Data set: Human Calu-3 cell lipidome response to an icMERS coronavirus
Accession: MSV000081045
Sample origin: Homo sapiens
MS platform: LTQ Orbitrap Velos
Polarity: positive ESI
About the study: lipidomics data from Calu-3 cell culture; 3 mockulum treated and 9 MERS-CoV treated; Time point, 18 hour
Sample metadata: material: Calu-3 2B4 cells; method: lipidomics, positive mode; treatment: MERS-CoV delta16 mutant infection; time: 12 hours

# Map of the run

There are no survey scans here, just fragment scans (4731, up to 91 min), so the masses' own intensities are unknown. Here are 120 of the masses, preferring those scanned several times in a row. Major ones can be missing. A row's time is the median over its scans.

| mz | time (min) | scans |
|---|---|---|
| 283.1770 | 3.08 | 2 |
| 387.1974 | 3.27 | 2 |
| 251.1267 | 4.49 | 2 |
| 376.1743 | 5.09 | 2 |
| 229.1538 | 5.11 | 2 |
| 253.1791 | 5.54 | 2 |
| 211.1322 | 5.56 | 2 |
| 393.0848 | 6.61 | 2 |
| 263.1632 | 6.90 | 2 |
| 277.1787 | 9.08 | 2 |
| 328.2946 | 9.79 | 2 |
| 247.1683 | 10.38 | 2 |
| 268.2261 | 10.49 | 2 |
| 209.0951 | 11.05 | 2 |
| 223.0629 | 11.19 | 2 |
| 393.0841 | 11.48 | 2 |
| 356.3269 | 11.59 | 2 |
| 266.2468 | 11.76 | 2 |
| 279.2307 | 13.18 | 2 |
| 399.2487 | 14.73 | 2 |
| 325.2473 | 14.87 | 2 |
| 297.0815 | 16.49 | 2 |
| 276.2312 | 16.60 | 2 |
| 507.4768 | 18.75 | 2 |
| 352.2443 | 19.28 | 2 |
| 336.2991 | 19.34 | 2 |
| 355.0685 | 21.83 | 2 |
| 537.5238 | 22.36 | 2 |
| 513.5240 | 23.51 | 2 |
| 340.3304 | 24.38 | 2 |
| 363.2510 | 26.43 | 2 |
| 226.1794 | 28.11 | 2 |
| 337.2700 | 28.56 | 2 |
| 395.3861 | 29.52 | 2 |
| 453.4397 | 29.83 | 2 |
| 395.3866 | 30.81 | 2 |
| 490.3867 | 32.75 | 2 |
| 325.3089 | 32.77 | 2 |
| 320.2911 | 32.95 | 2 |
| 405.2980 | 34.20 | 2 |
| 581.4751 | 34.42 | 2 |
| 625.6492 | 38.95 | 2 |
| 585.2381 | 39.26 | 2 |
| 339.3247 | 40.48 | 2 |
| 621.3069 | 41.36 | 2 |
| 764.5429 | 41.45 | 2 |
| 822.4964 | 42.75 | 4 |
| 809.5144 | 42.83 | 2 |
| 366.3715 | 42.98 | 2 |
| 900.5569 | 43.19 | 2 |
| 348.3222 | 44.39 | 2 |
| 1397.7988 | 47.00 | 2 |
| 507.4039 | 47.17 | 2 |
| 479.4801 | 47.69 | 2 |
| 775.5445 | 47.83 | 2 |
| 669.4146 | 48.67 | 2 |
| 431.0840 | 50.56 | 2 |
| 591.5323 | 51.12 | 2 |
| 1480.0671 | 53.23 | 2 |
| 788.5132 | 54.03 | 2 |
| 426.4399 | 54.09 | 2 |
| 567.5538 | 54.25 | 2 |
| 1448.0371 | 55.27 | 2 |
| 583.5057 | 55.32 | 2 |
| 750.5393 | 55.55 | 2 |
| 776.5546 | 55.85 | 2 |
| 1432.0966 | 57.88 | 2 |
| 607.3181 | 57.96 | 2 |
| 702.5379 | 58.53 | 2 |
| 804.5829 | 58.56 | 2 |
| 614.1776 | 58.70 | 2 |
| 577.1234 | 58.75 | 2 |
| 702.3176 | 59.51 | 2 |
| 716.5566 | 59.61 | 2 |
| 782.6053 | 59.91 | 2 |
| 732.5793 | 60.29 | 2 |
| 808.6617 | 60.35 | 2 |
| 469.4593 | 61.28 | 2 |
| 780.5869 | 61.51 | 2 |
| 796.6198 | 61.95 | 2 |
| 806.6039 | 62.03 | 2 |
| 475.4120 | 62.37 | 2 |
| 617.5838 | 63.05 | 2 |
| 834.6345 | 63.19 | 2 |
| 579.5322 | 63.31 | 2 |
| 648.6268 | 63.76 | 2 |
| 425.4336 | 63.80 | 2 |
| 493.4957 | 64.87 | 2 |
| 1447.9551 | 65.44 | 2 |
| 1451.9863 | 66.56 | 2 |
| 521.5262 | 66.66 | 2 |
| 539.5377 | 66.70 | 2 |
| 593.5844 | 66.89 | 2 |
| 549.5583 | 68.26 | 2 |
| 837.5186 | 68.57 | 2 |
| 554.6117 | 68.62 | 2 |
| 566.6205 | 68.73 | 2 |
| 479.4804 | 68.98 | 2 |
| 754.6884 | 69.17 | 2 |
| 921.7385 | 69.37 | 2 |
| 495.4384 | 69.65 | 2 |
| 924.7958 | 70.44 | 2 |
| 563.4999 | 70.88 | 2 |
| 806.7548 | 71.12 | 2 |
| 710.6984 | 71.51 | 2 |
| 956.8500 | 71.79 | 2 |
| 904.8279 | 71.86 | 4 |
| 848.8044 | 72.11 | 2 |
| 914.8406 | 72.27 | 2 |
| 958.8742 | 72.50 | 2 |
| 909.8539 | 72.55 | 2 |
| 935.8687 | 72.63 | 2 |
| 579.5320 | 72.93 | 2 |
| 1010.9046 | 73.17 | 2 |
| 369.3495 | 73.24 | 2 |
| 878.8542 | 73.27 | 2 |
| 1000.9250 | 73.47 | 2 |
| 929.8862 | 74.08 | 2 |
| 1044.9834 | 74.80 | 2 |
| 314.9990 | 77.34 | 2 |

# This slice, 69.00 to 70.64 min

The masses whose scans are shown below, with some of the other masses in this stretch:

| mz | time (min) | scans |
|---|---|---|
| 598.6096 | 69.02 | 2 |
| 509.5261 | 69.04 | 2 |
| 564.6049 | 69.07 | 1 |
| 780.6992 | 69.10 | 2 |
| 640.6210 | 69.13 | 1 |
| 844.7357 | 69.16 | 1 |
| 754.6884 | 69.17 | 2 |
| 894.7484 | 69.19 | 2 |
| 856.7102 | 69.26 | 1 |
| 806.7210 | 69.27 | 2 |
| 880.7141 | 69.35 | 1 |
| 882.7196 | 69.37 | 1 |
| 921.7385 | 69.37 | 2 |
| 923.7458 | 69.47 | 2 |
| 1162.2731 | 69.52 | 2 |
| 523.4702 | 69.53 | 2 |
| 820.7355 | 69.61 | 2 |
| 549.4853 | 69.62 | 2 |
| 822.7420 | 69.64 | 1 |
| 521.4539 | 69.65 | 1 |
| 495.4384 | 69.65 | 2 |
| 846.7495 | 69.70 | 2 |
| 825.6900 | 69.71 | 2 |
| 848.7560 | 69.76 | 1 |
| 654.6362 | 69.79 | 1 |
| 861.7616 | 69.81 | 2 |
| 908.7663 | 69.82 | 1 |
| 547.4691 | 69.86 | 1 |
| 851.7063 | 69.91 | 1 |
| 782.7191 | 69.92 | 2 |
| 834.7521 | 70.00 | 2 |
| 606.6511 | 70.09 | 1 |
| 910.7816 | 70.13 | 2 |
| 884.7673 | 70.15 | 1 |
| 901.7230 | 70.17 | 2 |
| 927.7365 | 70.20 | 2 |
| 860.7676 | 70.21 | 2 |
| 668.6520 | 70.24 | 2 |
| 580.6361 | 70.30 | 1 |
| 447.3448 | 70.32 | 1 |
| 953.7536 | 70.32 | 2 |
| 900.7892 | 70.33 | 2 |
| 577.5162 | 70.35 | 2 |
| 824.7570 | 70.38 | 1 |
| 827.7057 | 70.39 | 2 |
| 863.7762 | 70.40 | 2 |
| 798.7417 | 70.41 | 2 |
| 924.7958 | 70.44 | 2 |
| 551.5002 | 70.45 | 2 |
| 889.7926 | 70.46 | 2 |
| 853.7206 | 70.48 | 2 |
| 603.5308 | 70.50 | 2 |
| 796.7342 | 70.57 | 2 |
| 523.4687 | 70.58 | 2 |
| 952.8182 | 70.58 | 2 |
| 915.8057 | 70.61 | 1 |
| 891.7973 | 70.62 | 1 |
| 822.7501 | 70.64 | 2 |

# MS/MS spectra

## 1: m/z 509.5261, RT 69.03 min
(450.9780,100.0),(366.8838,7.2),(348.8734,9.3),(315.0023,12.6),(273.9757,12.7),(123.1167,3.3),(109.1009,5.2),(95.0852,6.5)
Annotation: Best ion formula, uncertain: C34H69O2+. A better scan would help confirm this. Much of the strong signal is not assigned to this ion.

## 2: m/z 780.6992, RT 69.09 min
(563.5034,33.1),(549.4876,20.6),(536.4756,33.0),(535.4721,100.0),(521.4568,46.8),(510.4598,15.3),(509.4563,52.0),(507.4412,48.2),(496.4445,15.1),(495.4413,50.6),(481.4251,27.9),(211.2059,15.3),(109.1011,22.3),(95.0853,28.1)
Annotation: Ion C48H94NO6+, likely [M+NH4]+ of C48H90O6; structure open. Estimated probability 0.96. Likely class: Glycerolipids.
Fragment ions:
- m/z 95.0853 C7H11+
- m/z 109.1011 C8H13+
- m/z 211.2059 C14H27O+
- m/z 481.4251 C30H57O4+
- m/z 495.4413 C31H59O4+
- m/z 507.4412 C32H59O4+
- m/z 509.4563 C32H61O4+
- m/z 521.4568 C33H61O4+
- m/z 535.4721 C34H63O4+
- m/z 549.4876 C35H65O4+
- m/z 563.5034 C36H67O4+

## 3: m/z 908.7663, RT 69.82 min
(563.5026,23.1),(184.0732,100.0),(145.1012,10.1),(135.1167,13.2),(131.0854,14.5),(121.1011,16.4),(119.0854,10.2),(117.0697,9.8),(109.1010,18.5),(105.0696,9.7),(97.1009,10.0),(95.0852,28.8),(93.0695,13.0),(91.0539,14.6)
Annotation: Level 4: C58H98O6 | [M+NH4]+.
Fragment ions:
- m/z 91.0539 C7H7+
- m/z 93.0695 C7H9+
- m/z 95.0852 C7H11+
- m/z 97.1009 C7H13+
- m/z 105.0696 C8H9+
- m/z 109.1010 C8H13+
- m/z 117.0697 C9H9+
- m/z 119.0854 C9H11+
- m/z 121.1011 C9H13+
- m/z 131.0854 C10H11+
- m/z 135.1167 C10H15+
- m/z 145.1012 C11H13+
- m/z 563.5026 C36H67O4+

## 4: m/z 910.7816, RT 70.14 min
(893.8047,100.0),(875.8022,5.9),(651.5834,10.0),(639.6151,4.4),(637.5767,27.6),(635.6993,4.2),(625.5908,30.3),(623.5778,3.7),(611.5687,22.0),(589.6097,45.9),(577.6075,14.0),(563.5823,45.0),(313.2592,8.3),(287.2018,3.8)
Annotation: Best ion formula, uncertain: C58H104NO6+.

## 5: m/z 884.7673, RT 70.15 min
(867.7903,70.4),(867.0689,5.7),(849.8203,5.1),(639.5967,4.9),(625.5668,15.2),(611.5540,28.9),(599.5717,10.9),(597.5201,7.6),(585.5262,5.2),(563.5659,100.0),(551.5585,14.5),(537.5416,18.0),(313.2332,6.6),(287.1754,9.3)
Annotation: Best ion formula, uncertain: C56H102NO6+.

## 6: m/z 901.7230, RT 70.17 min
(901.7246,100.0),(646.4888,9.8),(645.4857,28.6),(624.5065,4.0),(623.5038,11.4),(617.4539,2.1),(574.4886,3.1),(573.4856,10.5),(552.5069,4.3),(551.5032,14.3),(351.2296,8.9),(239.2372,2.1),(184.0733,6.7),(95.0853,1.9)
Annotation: Best ion formula, uncertain: C57H98NaO6+.
Fragment ions:
- m/z 95.0853 C7H11+
- m/z 239.2372 C16H31O+
- m/z 351.2296 C22H32NaO2+
- m/z 551.5032 C35H67O4+
- m/z 617.4539 C39H62NaO4+
- m/z 623.5038 C41H67O4+
- m/z 645.4857 C41H66NaO4+
- m/z 901.7246 precursor

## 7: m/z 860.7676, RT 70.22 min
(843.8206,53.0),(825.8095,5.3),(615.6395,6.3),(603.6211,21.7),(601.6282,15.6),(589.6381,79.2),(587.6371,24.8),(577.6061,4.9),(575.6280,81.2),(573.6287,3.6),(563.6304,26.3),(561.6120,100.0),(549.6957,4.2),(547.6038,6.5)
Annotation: The ion is C54H102NO6+. A better scan would help confirm this.

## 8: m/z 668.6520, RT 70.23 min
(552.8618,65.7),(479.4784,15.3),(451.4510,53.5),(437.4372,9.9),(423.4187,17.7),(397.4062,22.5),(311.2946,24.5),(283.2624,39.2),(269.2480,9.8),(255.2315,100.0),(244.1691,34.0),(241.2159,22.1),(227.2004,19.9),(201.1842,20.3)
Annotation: [M+NH4]+ of C42H82O4; a weak lead is 1-O-pentadecan-7-yl 12-O-pentadecan-8-yl dodecanedioate, CCCCCCCCC(CCCCCC)OC(=O)CCCCCCCCCCC(=O)OC(CCCCCCC)CCCCCCC or something close to it. Estimated probability 0.52. Likely class: Fatty Acyls.
Fragment ions:
- m/z 201.1842 C12H25O2+
- m/z 227.2004 C14H27O2+
- m/z 241.2159 C15H29O2+
- m/z 255.2315 C16H31O2+
- m/z 269.2480 C17H33O2+
- m/z 283.2624 C18H35O2+
- m/z 311.2946 C20H39O2+
- m/z 423.4187 C28H55O2+
- m/z 451.4510 C30H59O2+

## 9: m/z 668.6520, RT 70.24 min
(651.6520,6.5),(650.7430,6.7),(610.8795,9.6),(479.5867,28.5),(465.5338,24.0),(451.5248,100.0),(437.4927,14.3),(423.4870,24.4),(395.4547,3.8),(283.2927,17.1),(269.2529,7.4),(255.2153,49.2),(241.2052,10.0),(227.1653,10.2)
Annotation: Best ion formula, uncertain: C42H86NO4+.

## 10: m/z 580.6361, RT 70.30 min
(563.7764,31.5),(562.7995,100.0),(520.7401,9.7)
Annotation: Reads as inorganic or metal-containing ion. A better scan would help confirm this. Estimated probability 0.78.

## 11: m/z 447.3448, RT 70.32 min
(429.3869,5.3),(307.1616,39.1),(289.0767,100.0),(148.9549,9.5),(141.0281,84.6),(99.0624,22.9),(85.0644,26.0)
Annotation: Best ion formula, uncertain: C28H47O4+. A better scan would help confirm this. Much of the strong signal is not assigned to this ion.

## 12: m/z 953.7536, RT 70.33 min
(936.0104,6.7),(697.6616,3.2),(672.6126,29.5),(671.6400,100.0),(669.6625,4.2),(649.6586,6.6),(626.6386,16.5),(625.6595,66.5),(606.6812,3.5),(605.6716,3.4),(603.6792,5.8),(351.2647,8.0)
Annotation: The ion is C61H102NaO6+. A better scan would help confirm this.

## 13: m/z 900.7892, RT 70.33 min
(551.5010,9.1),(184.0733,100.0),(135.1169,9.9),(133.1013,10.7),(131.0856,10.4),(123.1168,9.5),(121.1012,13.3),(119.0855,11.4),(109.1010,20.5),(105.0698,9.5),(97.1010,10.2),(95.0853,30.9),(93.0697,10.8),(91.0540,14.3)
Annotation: Fragments with one fitting formula: 135.1169 C10H15+, 133.1013 C10H13+, 131.0856 C10H11+, 123.1168 C9H15+, 121.1012 C9H13+, 119.0855 C9H11+, 109.1010 C8H13+, 105.0698 C8H9+, 97.1010 C7H13+, 95.0853 C7H11+, 93.0697 C7H9+, 91.0540 C7H7+. Formula: undetermined. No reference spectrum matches.

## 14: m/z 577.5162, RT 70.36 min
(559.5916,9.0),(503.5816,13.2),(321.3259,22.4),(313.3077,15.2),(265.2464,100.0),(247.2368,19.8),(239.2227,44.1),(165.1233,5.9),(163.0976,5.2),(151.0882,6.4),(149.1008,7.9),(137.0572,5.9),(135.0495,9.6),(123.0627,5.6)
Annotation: Best ion formula, uncertain: C37H69O4+. A better scan would help confirm this.

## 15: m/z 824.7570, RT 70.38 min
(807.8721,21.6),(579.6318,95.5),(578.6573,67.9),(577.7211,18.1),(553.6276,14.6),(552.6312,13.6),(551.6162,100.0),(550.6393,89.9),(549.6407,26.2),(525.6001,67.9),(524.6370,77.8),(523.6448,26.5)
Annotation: Best ion formula, uncertain: C51H100NO6+. The selected precursor is its M+2 isotope peak.

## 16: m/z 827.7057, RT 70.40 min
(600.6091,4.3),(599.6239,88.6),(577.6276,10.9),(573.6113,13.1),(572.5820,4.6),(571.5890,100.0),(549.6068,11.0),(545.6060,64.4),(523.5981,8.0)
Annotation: The ion is C51H96NaO6+. A better scan would help confirm this.

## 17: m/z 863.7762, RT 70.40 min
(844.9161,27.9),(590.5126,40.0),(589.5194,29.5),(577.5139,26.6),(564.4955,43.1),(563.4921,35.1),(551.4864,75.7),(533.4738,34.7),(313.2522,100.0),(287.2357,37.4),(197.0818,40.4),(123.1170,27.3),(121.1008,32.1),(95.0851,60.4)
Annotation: Best ion formula, uncertain: C53H103N2O6+. This ion alone may not settle the call.

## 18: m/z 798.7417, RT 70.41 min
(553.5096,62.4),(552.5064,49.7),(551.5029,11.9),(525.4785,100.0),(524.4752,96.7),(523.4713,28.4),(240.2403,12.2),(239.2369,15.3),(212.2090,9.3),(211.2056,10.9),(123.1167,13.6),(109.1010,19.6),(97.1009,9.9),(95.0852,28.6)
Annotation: Best ion formula, uncertain: C49H98NO6+. The selected precursor is its M+2 isotope peak.

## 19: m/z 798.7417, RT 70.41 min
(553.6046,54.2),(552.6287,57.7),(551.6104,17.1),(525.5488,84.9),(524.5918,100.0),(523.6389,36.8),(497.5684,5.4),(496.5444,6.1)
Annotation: Best ion formula, uncertain: C49H98NO6+. The selected precursor is its M+2 isotope peak.

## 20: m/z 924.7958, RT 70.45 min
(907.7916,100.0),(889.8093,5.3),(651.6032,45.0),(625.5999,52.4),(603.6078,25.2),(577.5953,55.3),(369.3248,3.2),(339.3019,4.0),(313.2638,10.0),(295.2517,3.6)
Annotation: Best ion formula, uncertain: C59H106NO6+.

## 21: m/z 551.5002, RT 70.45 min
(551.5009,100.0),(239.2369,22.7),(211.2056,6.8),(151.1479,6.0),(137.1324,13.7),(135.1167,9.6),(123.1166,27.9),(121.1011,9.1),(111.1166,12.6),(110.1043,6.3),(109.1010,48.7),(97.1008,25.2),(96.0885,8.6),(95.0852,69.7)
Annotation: Best ion formula, uncertain: C35H67O4+. A better scan would help confirm this. Estimated probability 0.82.
Fragment ions:
- m/z 95.0852 C7H11+
- m/z 97.1008 C7H13+
- m/z 109.1010 C8H13+
- m/z 111.1166 C8H15+
- m/z 121.1011 C9H13+
- m/z 123.1166 C9H15+
- m/z 135.1167 C10H15+
- m/z 137.1324 C10H17+
- m/z 151.1479 C11H19+
- m/z 211.2056 C14H27O+
- m/z 239.2369 C16H31O+
- m/z 551.5009 precursor

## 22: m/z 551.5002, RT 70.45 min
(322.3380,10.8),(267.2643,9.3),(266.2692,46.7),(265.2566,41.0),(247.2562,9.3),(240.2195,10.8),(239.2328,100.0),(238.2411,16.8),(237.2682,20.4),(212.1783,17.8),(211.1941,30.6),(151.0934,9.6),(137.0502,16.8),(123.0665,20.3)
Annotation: Best ion formula, uncertain: C35H67O4+. A better scan would help confirm this.

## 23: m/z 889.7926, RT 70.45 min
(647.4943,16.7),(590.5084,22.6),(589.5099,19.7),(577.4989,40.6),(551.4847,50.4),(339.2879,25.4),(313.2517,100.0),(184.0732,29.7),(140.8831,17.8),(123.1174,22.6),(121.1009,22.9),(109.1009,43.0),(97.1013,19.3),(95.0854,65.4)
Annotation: Best ion formula, uncertain: C55H105N2O6+. This ion alone may not settle the call. Estimated probability 0.58.
Fragment ions:
- m/z 95.0854 C7H11+
- m/z 97.1013 C7H13+
- m/z 109.1009 C8H13+
- m/z 121.1009 C9H13+
- m/z 123.1174 C9H15+
- m/z 313.2517 C22H33O+
- m/z 339.2879 C21H39O3+

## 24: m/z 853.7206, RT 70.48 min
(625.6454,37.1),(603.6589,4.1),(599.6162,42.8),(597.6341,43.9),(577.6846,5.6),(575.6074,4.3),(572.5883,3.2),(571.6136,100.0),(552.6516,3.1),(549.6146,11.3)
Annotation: Ion C53H98NaO6+, likely [M+Na]+ of C53H98O6; structure open. Estimated probability 0.89. Likely class: Glycerolipids. A better scan would help confirm this.
Fragment ions:
- m/z 597.6341 C43H81+

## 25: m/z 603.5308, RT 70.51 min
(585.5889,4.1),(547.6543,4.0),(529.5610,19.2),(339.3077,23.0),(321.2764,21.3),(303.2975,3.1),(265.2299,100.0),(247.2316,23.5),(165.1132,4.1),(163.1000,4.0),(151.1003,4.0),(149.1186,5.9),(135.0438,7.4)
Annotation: The ion is C39H71O4+. A better scan would help confirm this. Much of the strong signal is not assigned to this ion.

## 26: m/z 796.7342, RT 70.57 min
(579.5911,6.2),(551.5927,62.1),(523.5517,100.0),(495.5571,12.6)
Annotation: Best ion formula, uncertain: C49H98NO6+. A better scan would help confirm this.

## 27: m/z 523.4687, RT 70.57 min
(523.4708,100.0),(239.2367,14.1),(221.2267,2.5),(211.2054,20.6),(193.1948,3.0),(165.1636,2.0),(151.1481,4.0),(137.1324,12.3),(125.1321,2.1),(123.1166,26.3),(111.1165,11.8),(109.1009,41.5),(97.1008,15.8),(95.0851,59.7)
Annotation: Best ion formula, uncertain: C33H63O4+.
Fragment ions:
- m/z 95.0851 C7H11+
- m/z 97.1008 C7H13+
- m/z 109.1009 C8H13+
- m/z 111.1165 C8H15+
- m/z 123.1166 C9H15+
- m/z 137.1324 C10H17+
- m/z 151.1481 C11H19+
- m/z 193.1948 C14H25+
- m/z 211.2054 C14H27O+
- m/z 221.2267 C16H29+
- m/z 239.2367 C16H31O+
- m/z 523.4708 precursor

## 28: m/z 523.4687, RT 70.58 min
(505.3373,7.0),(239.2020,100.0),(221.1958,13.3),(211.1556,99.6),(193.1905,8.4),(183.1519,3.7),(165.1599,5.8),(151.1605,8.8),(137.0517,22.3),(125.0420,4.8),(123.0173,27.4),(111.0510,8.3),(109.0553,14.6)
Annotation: The ion is C33H63O4+. A better scan would help confirm this.

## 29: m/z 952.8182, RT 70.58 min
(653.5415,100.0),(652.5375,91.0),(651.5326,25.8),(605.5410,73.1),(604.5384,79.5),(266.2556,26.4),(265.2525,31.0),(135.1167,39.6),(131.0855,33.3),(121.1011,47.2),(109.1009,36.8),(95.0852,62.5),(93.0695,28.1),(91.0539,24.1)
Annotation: The ion is C61H108NO6+. The selected precursor is its M+2 isotope peak. Estimated probability 0.93.

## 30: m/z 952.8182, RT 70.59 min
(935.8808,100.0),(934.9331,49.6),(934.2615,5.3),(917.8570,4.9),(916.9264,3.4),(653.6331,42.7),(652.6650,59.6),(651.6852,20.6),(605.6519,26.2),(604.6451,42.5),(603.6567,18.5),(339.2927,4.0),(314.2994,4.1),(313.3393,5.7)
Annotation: Best ion formula, uncertain: C61H108NO6+. The selected precursor is its M+2 isotope peak.

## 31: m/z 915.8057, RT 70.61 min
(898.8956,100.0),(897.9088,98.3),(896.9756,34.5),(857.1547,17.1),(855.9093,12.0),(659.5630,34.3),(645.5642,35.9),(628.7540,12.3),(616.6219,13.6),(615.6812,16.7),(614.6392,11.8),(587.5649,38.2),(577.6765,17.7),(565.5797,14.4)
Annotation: Best ion formula, uncertain: C57H107N2O6+. This ion alone may not settle the call.

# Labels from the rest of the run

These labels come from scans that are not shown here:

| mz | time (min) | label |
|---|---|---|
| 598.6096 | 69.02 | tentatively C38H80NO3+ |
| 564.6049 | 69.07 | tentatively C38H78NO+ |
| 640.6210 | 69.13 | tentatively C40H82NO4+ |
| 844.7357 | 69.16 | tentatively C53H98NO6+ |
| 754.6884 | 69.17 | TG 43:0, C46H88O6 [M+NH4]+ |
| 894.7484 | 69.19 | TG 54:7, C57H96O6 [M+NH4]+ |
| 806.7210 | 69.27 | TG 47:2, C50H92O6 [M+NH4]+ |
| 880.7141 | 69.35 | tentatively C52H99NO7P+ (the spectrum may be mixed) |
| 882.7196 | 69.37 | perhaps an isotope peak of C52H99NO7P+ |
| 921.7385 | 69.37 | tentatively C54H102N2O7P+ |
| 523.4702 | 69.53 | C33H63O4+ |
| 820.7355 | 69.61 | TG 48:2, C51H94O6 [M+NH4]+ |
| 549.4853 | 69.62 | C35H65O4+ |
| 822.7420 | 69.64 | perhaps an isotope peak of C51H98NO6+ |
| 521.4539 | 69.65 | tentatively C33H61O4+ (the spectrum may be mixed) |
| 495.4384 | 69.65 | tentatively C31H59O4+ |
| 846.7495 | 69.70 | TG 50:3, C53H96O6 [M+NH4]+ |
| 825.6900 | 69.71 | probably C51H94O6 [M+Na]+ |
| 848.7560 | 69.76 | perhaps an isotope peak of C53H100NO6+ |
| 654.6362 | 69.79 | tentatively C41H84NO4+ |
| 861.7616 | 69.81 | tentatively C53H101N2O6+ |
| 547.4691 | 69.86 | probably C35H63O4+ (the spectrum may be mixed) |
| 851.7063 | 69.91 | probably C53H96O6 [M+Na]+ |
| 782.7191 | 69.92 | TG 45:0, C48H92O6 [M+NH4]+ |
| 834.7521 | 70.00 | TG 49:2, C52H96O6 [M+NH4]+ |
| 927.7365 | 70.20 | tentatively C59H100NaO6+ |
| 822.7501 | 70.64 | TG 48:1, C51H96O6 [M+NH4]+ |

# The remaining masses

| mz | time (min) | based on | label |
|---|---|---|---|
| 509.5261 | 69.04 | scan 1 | tentatively C34H69O2+ (the spectrum may be mixed) |
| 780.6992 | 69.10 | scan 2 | probably C48H90O6 [M+NH4]+ |
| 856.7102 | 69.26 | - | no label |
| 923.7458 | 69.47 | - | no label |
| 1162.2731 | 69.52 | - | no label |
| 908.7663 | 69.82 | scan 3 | probably C58H98O6 [M+NH4]+ |
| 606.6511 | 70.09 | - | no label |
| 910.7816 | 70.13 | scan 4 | tentatively C58H104NO6+ |
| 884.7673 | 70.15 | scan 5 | tentatively C56H102NO6+ |
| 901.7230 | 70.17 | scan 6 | tentatively C57H98NaO6+ |
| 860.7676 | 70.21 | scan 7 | probably C54H102NO6+ |
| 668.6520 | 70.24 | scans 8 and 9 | tentatively 1-O-pentadecan-7-yl 12-O-pentadecan-8-yl dodecanedioate or an isomer, C42H82O4 [M+NH4]+ |
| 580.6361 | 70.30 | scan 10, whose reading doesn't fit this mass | no label |
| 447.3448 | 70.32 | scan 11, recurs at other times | tentatively C28H47O4+ (the spectrum may be mixed) (perhaps background, or a peak's tail) |
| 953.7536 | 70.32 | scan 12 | probably C61H102NaO6+ |
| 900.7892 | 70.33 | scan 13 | no label |
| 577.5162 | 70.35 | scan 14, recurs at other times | tentatively C37H69O4+ (perhaps background, or a peak's tail) |
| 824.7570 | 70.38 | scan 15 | perhaps an isotope peak of C51H100NO6+ |
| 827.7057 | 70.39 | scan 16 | probably C51H96NaO6+ |
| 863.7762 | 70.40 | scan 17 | tentatively C53H103N2O6+ |
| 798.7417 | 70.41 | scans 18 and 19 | perhaps an isotope peak of C49H98NO6+ |
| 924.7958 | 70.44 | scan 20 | tentatively C59H106NO6+ |
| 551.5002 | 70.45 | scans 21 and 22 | tentatively C35H67O4+ |
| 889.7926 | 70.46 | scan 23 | tentatively C55H105N2O6+ |
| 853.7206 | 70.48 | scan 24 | probably C53H98O6 [M+Na]+ |
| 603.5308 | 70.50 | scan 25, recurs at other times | probably C39H71O4+ (the spectrum may be mixed) (perhaps background, or a peak's tail) |
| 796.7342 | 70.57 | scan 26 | tentatively C49H98NO6+ |
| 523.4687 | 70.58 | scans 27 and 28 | tentatively C33H63O4+ |
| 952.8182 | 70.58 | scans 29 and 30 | perhaps an isotope peak of C61H108NO6+ |
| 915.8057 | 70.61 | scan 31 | tentatively C57H107N2O6+ |
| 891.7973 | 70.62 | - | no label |